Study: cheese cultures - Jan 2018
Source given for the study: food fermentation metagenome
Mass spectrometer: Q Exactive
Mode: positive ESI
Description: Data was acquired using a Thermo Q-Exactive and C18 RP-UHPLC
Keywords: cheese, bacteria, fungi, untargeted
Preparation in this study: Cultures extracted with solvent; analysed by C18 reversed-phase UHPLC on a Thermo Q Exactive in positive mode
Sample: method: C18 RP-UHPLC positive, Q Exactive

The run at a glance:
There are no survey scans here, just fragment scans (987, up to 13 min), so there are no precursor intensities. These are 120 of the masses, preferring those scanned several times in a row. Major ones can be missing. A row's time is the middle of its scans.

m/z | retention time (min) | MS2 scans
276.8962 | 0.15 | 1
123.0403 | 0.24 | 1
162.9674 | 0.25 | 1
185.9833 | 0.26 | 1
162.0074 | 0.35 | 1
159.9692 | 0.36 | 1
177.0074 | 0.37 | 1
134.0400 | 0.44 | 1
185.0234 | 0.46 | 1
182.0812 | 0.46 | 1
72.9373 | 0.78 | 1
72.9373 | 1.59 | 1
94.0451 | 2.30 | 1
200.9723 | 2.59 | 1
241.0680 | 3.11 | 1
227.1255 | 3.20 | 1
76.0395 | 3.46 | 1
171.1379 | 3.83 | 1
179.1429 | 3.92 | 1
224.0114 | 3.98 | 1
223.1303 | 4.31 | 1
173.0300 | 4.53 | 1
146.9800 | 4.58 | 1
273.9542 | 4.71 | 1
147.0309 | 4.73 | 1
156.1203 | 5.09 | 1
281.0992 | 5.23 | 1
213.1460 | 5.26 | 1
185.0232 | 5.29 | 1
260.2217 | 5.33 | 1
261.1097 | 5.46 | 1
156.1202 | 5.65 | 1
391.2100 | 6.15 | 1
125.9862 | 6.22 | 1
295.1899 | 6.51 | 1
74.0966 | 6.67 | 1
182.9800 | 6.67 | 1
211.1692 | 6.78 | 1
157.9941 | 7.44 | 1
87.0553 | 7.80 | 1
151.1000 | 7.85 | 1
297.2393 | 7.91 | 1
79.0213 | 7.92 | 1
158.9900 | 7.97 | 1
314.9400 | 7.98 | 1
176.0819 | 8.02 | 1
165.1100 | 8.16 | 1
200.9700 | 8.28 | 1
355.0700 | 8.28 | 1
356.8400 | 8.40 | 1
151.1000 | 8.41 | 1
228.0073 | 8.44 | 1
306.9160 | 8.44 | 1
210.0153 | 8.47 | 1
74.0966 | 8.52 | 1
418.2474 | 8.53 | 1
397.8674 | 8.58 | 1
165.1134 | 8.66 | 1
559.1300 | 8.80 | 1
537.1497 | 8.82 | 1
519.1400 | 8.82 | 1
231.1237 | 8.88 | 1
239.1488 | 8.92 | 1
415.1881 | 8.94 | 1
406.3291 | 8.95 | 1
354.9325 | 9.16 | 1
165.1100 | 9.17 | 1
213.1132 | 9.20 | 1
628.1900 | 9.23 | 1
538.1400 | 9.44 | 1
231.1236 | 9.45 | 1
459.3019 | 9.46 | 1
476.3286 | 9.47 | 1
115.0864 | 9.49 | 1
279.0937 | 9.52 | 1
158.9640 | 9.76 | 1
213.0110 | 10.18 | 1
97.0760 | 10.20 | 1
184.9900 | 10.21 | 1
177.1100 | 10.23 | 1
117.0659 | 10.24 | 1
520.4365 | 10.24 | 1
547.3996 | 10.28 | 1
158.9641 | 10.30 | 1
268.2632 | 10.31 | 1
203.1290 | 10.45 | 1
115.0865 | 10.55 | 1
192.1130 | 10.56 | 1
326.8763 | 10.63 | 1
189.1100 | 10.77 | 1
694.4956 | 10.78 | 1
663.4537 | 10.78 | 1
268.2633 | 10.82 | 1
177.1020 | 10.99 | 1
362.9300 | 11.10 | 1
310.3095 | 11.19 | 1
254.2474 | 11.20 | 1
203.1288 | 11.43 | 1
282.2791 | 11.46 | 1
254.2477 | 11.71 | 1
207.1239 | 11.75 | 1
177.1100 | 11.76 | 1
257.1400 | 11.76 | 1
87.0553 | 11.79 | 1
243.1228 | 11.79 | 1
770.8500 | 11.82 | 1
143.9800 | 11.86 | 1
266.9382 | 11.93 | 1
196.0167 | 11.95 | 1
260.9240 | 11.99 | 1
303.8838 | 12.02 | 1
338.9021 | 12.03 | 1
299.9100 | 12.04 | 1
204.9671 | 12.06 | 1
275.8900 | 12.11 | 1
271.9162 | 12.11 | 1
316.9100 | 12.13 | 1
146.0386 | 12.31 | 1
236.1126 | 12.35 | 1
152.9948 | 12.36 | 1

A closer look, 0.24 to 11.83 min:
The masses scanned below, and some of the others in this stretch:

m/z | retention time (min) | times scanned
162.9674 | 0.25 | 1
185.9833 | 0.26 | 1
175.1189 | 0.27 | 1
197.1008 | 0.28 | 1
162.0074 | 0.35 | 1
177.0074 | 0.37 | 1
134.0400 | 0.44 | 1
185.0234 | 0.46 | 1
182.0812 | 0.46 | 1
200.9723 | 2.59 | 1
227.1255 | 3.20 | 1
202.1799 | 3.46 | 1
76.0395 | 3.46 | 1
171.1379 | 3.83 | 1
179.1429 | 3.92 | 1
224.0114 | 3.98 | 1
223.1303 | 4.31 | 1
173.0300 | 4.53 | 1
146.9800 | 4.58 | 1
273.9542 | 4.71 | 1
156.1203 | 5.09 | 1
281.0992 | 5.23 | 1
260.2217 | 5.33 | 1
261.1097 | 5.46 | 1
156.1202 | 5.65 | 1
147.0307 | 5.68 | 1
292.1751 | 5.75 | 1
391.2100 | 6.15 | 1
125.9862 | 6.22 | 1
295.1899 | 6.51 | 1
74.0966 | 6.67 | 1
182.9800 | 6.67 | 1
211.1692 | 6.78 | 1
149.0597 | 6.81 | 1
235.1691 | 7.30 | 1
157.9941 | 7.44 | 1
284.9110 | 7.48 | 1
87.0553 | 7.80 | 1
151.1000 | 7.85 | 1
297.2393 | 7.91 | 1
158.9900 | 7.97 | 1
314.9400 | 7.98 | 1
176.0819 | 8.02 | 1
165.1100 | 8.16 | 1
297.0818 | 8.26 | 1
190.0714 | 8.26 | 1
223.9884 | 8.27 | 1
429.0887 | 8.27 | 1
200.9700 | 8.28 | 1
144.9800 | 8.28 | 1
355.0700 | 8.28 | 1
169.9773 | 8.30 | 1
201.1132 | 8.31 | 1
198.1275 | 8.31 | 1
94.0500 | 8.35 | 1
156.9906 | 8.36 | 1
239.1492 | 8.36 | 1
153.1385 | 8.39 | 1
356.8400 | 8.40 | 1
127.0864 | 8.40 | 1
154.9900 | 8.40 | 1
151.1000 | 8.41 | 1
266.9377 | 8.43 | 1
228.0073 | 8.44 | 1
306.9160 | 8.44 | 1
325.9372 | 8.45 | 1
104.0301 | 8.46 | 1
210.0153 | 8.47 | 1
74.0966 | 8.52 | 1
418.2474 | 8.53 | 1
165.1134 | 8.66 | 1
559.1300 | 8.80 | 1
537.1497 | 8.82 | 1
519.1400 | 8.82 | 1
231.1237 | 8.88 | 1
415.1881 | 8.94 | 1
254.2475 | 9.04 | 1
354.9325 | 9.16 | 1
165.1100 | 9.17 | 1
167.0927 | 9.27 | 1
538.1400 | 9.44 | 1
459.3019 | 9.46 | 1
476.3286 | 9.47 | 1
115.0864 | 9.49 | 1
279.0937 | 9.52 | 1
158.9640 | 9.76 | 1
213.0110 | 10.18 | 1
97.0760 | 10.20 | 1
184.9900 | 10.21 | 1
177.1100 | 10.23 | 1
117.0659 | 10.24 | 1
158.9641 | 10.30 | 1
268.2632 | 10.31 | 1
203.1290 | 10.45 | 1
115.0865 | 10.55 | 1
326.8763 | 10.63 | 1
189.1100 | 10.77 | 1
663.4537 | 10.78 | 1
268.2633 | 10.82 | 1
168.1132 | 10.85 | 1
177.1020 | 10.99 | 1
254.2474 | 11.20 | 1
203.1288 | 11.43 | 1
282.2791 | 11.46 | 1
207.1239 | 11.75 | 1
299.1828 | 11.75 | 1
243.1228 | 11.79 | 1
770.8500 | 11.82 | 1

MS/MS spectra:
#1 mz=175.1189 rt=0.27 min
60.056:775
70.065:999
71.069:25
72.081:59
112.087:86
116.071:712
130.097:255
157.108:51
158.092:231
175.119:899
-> [M+H]+, C6H14N4O2, OC(=O)C(N)CCCNC(=N)N, Arginine [level 2]. (Carboxylic acids and derivatives)

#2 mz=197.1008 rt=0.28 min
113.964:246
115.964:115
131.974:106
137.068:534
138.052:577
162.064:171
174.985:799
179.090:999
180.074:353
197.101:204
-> Elutes with scan 1, and together they fit one molecule, C6H14N4O2, as [M+H]+ there and [M+Na]+ here. So this ion is probably C6H14N4NaO2+.
Candidates for C6H14N4O2 [M+Na]+, with the chance of each: 47% Arginine, NC(N)=NCCCC(N)C(=O)O; 53% other

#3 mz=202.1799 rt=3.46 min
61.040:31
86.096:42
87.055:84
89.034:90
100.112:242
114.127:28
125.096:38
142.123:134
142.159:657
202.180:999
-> Likely formula C11H23NO2 ([M+H]+, ion C11H24NO2+). (p = 0.99)

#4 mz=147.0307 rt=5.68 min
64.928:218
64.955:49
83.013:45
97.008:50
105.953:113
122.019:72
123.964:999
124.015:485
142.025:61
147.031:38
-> Likely inorganic or metal-containing ion. A better scan would help confirm this. (p = 0.77)

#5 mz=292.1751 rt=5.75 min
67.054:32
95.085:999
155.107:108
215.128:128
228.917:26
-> Likely formula C13H22O6 ([M+NH4]+, ion C13H26NO6+). (p = 1.00) Likely class: Carboxylic acids and derivatives.

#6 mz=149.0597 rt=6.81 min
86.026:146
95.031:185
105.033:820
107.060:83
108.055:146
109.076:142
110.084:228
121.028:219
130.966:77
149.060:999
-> Likely formula C9H8O2 ([M+H]+, ion C9H9O2+). (p = 0.90).
Candidates for C9H8O2 [M+H]+, with the chance of each: 36% Vinyl benzoate, C=COC(=O)c1ccccc1; 4% 2H-1,5-benzodioxepine, C1=COc2ccccc2OC1; 60% other

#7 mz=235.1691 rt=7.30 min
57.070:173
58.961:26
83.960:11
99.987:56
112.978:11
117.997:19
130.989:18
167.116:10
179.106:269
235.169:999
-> Assigned ions: 179.106 C11H15O2+, 57.070 C4H9+. Likely formula C15H22O2 ([M+H]+, ion C15H23O2+). (p = 0.97).
Candidates for C15H22O2 [M+H]+, with the chance of each: 38% 3,5-Ditert-butyl-4-hydroxybenzaldehyde, CC(C)(C)c1cc(C=O)cc(C(C)(C)C)c1O; 6% 3,5-Di-tert-butylsalicylaldehyde, CC(C)(C)c1cc(C=O)c(O)c(C(C)(C)C)c1; 56% other

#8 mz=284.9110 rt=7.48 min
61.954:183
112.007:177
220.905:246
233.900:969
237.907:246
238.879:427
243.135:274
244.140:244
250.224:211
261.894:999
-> Likely inorganic or metal-containing ion. (p = 0.80)

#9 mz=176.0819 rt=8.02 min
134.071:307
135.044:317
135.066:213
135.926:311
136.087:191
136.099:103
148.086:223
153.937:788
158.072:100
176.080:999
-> Neutral losses: H2O to 158.072, CO to 148.086, C2H2O to 134.071.

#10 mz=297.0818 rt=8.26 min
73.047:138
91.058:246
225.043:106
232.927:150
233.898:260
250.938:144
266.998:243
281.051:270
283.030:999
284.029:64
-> Likely metal adduct ion. (p = 0.72)

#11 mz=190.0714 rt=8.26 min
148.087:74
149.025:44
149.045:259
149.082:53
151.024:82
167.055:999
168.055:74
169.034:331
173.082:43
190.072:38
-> Likely siloxane background ion. (p = 0.95)

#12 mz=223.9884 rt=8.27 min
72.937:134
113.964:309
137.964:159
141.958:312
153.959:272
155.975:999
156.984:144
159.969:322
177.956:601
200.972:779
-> Likely inorganic or metal-containing ion. (p = 0.80)

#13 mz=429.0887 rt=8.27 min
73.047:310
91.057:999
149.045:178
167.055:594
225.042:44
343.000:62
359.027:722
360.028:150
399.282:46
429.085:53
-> Likely siloxane background ion. (p = 0.95)

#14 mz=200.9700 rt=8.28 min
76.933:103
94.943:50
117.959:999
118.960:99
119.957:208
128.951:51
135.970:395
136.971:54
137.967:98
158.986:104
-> Likely inorganic or metal-containing ion. (p = 0.80)

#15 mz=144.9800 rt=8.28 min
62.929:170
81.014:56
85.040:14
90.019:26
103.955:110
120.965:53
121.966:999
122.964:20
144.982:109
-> Likely inorganic or metal-containing ion. A better scan would help confirm this. (p = 0.74)

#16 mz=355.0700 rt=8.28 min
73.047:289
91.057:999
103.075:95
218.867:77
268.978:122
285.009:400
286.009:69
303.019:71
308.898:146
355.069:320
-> Likely siloxane background ion. A better scan would help confirm this. (p = 0.93)

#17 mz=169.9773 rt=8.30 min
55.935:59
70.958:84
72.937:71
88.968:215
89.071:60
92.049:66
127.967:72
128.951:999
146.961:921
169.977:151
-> Likely inorganic or metal-containing ion. (p = 0.80)

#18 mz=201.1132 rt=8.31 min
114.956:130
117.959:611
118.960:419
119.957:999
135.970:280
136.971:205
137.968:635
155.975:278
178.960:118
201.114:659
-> Likely inorganic or metal-containing ion. (p = 0.80)

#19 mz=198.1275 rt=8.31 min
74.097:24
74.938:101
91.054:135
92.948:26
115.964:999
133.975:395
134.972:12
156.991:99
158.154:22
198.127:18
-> Ion formula C14H16N+; adduct and structure open. Much of the strong signal is not assigned to this ion.

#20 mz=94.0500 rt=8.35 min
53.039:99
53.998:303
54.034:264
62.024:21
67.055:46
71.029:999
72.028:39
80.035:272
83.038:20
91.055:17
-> Unknown.

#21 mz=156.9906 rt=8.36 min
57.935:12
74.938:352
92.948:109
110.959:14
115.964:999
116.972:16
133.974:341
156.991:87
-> Likely inorganic or metal-containing ion. (p = 0.80)

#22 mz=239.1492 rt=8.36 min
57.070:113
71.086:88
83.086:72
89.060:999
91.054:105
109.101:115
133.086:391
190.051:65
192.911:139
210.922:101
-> Assigned ions: 133.086 C6H13O3+, 109.101 C8H13+, 89.060 C4H9O2+. [M+H]+ of C10H22O6, probably pentaethylene glycol, OCCOCCOCCOCCOCCO. (p = 0.84). Likely class: Organooxygen compounds.
Candidates for C10H22O6 [M+H]+, with the chance of each: 84% pentaethylene glycol, OCCOCCOCCOCCOCCO; 16% other

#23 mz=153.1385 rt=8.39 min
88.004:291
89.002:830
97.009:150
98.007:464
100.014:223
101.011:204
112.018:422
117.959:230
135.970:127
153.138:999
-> Best ion formula, uncertain: C9H17N2+. This ion alone may not settle the call. Much of the strong signal is not assigned to this ion.

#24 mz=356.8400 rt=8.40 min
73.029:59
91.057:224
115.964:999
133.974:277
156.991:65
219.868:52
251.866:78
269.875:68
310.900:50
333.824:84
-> Likely inorganic or metal-containing ion. (p = 0.80)

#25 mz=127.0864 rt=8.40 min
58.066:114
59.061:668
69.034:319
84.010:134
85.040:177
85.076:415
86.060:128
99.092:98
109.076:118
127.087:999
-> Neutral losses: H2O to 109.076, CO to 99.092, C2H2O to 85.076, C3H6 to 85.040. Fragments: 85.076 C4H9N2+, 69.034 C4H5O+, 59.061 C2H7N2+. Tentatively 2,4-dimethyl-4,5-dihydro-1H-pyrimidin-6-one, CC1=NC(C)CC(=O)N1 (C6H10N2O, [M+H]+). (p = 0.63).
Candidates for C6H10N2O [M+H]+, with the chance of each: 63% 2,4-dimethyl-4,5-dihydro-1H-pyrimidin-6-one, CC1=NC(C)CC(=O)N1; 4% 2-methyl-1,4,5,6-tetrahydro-1,3-diazepin-7-one, CC1=NCCCC(=O)N1; 33% other

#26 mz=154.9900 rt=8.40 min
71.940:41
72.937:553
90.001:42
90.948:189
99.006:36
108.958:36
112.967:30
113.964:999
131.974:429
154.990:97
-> Likely inorganic or metal-containing ion. (p = 0.80)

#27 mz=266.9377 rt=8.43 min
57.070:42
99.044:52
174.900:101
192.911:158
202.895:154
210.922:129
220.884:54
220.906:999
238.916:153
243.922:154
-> Likely inorganic or metal-containing ion. (p = 0.80)

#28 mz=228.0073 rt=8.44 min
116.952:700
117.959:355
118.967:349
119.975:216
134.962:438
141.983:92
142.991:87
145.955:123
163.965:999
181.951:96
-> Likely inorganic or metal-containing ion. (p = 0.80)

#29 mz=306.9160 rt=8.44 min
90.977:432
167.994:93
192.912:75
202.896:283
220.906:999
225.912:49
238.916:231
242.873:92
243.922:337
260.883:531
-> Likely inorganic or metal-containing ion. (p = 0.80)

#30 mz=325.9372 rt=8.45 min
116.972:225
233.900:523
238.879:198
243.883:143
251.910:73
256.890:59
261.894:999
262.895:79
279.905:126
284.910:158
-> Likely inorganic or metal-containing ion. (p = 0.80)

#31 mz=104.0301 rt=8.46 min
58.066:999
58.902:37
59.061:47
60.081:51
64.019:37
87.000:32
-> No confident match or formula.

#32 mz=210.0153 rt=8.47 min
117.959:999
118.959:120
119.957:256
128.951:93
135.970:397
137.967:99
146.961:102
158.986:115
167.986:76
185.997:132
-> Likely inorganic or metal-containing ion. (p = 0.80)

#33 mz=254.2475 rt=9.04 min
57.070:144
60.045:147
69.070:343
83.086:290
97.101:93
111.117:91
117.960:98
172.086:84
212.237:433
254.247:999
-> Neutral losses: C2H2O to 212.237. Assigned product ions: 212.237 C14H30N+, 69.070 C5H9+. Likely formula C16H31NO ([M+H]+, ion C16H32NO+). (p = 0.78)

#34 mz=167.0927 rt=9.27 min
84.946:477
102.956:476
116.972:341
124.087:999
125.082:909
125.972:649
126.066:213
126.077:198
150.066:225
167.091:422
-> Likely formula C7H10N4O ([M+H]+, ion C7H11N4O+). (p = 0.93). Likely class: Organonitrogen compounds.
Candidates for C7H10N4O [M+H]+, with the chance of each: 16% N-(2-amino-6-methylpyrimidin-4-yl)acetamide, CC(=O)Nc1cc(C)nc(N)n1; 4% CC(=O)Nc1nc(C)nc(C)n1 (in silico); 80% other

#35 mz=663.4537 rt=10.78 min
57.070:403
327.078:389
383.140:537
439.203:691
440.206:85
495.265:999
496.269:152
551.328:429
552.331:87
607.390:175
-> Assigned product ions: 495.265 C30H40O4P+, 439.203 C26H32O4P+, 383.140 C22H24O4P+. Ion formula C42H64O4P+; adduct and structure open. (p = 0.95) Likely class: Organic phosphoric acids and derivatives.

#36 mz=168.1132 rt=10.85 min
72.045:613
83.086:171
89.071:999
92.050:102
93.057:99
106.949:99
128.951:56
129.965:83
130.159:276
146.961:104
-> Ion formula C8H14N3O+; adduct and structure open. (p = 0.94)

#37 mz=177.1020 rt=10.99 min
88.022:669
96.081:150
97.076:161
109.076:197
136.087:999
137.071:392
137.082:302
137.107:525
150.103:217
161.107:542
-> Ion formula C10H13N2O+; adduct and structure open. A better scan would help confirm this.

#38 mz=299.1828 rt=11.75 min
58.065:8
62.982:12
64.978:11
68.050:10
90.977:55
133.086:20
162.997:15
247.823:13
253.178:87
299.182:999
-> Neutral losses: CH2O2 to 253.178.

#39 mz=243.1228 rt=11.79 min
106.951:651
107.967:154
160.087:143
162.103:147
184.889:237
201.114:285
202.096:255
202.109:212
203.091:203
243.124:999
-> No annotation.

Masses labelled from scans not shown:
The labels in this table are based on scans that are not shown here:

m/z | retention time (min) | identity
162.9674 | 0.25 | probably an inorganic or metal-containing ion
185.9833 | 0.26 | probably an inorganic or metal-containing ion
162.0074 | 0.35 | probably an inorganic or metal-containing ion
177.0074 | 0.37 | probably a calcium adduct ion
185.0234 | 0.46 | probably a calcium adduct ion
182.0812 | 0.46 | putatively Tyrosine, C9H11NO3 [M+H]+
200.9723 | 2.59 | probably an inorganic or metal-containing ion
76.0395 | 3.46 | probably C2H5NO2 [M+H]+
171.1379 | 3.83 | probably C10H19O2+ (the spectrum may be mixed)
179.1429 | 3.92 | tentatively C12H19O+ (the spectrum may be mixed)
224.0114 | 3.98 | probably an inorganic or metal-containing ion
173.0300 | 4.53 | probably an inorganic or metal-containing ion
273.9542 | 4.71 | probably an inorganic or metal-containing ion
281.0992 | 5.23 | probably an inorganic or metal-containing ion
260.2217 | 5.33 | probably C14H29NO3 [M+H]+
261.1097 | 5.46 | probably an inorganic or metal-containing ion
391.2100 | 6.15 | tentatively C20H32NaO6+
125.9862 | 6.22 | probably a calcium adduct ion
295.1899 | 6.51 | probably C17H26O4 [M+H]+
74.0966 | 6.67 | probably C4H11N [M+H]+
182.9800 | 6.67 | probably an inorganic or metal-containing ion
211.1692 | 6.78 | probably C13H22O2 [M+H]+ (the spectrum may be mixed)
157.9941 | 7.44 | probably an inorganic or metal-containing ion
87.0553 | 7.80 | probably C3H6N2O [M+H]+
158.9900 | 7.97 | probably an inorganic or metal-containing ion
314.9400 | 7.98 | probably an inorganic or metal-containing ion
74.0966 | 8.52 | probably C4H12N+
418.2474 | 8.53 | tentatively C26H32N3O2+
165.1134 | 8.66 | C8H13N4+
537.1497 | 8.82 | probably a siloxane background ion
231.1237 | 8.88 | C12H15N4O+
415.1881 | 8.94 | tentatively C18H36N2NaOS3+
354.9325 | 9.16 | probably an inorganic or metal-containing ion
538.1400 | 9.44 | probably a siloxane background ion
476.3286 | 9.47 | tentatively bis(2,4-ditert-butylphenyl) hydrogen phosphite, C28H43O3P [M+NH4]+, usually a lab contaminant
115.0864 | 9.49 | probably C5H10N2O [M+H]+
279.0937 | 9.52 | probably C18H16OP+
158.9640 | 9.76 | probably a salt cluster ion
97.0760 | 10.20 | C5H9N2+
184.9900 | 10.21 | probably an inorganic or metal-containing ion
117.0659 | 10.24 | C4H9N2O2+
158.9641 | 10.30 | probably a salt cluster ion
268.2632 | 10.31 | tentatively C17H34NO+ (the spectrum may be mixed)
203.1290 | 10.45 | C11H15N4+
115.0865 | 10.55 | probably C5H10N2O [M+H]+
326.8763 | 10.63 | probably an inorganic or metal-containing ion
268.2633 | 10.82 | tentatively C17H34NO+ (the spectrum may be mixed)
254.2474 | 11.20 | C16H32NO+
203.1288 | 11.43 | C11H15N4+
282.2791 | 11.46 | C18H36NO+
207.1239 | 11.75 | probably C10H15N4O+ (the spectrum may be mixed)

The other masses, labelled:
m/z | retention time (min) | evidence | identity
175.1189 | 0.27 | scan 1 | putatively Arginine, C6H14N4O2 [M+H]+
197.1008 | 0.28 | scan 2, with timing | probably [M+Na]+ of the molecule that gives 175.1189 (putatively Arginine)
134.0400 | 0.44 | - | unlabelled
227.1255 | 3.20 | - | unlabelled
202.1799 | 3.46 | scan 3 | probably C11H23NO2 [M+H]+
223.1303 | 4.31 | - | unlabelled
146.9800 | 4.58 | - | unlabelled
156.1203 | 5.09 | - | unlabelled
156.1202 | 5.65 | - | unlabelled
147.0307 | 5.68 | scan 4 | probably an inorganic or metal-containing ion
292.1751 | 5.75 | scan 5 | probably C13H22O6 [M+NH4]+
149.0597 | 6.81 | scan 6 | probably C9H8O2 [M+H]+
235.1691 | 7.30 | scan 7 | probably C15H22O2 [M+H]+
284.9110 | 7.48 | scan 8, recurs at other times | probably an inorganic or metal-containing ion (perhaps background, or a peak's tail)
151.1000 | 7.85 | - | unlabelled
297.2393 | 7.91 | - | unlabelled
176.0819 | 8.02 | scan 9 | unlabelled
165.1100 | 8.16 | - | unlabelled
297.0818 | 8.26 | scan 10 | probably a metal adduct ion
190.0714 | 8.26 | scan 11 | probably a siloxane background ion
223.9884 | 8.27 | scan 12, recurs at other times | probably an inorganic or metal-containing ion (perhaps background, or a peak's tail)
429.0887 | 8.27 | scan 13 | probably a siloxane background ion
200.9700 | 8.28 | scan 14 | probably an inorganic or metal-containing ion
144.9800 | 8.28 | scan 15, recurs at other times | probably an inorganic or metal-containing ion (perhaps background, or a peak's tail)
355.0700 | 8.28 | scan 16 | probably a siloxane background ion
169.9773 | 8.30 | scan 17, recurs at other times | probably an inorganic or metal-containing ion (perhaps background, or a peak's tail)
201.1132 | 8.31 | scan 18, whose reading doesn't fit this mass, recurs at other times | unlabelled (perhaps background, or a peak's tail)
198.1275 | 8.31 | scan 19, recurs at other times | probably C14H16N+ (the spectrum may be mixed) (perhaps background, or a peak's tail)
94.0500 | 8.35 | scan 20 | unlabelled
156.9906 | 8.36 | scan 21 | probably an inorganic or metal-containing ion
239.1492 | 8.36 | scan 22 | likely pentaethylene glycol, C10H22O6 [M+H]+, usually a lab contaminant
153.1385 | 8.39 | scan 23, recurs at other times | tentatively C9H17N2+ (the spectrum may be mixed) (perhaps background, or a peak's tail)
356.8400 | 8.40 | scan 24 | probably an inorganic or metal-containing ion
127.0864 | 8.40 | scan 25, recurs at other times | tentatively 2,4-dimethyl-4,5-dihydro-1H-pyrimidin-6-one, C6H10N2O [M+H]+ (perhaps background, or a peak's tail)
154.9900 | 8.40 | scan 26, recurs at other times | probably an inorganic or metal-containing ion (perhaps background, or a peak's tail)
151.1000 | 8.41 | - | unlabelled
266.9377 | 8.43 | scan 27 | probably an inorganic or metal-containing ion
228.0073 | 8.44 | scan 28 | probably an inorganic or metal-containing ion
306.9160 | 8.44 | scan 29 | probably an inorganic or metal-containing ion
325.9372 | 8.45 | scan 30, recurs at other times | probably an inorganic or metal-containing ion (perhaps background, or a peak's tail)
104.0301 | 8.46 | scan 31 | unlabelled
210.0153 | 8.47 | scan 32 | probably an inorganic or metal-containing ion
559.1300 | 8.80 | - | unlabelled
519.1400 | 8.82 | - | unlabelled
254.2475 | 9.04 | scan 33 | probably C16H31NO [M+H]+
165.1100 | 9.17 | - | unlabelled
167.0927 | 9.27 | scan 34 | probably C7H10N4O [M+H]+
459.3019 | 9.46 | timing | probably [M+H]+ of the molecule that gives 476.3286 (C28H43O3P), usually a lab contaminant
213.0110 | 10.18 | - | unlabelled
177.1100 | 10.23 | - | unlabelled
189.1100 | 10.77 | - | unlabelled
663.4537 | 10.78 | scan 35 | C42H64O4P+
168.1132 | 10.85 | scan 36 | C8H14N3O+
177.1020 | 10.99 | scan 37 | probably C10H13N2O+
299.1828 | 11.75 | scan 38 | unlabelled
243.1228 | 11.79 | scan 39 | unlabelled
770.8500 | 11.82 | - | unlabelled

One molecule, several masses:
- At 0.27 min, 2 masses probably come from one molecule, putatively Arginine (C6H14N4O2): 175.1189 [M+H]+ and 197.1008 [M+Na]+.
- At 9.47 min, 2 masses probably come from one molecule, tentatively bis(2,4-ditert-butylphenyl) hydrogen phosphite (C28H43O3P), usually a lab contaminant: 476.3286 [M+NH4]+ and 459.3019 [M+H]+.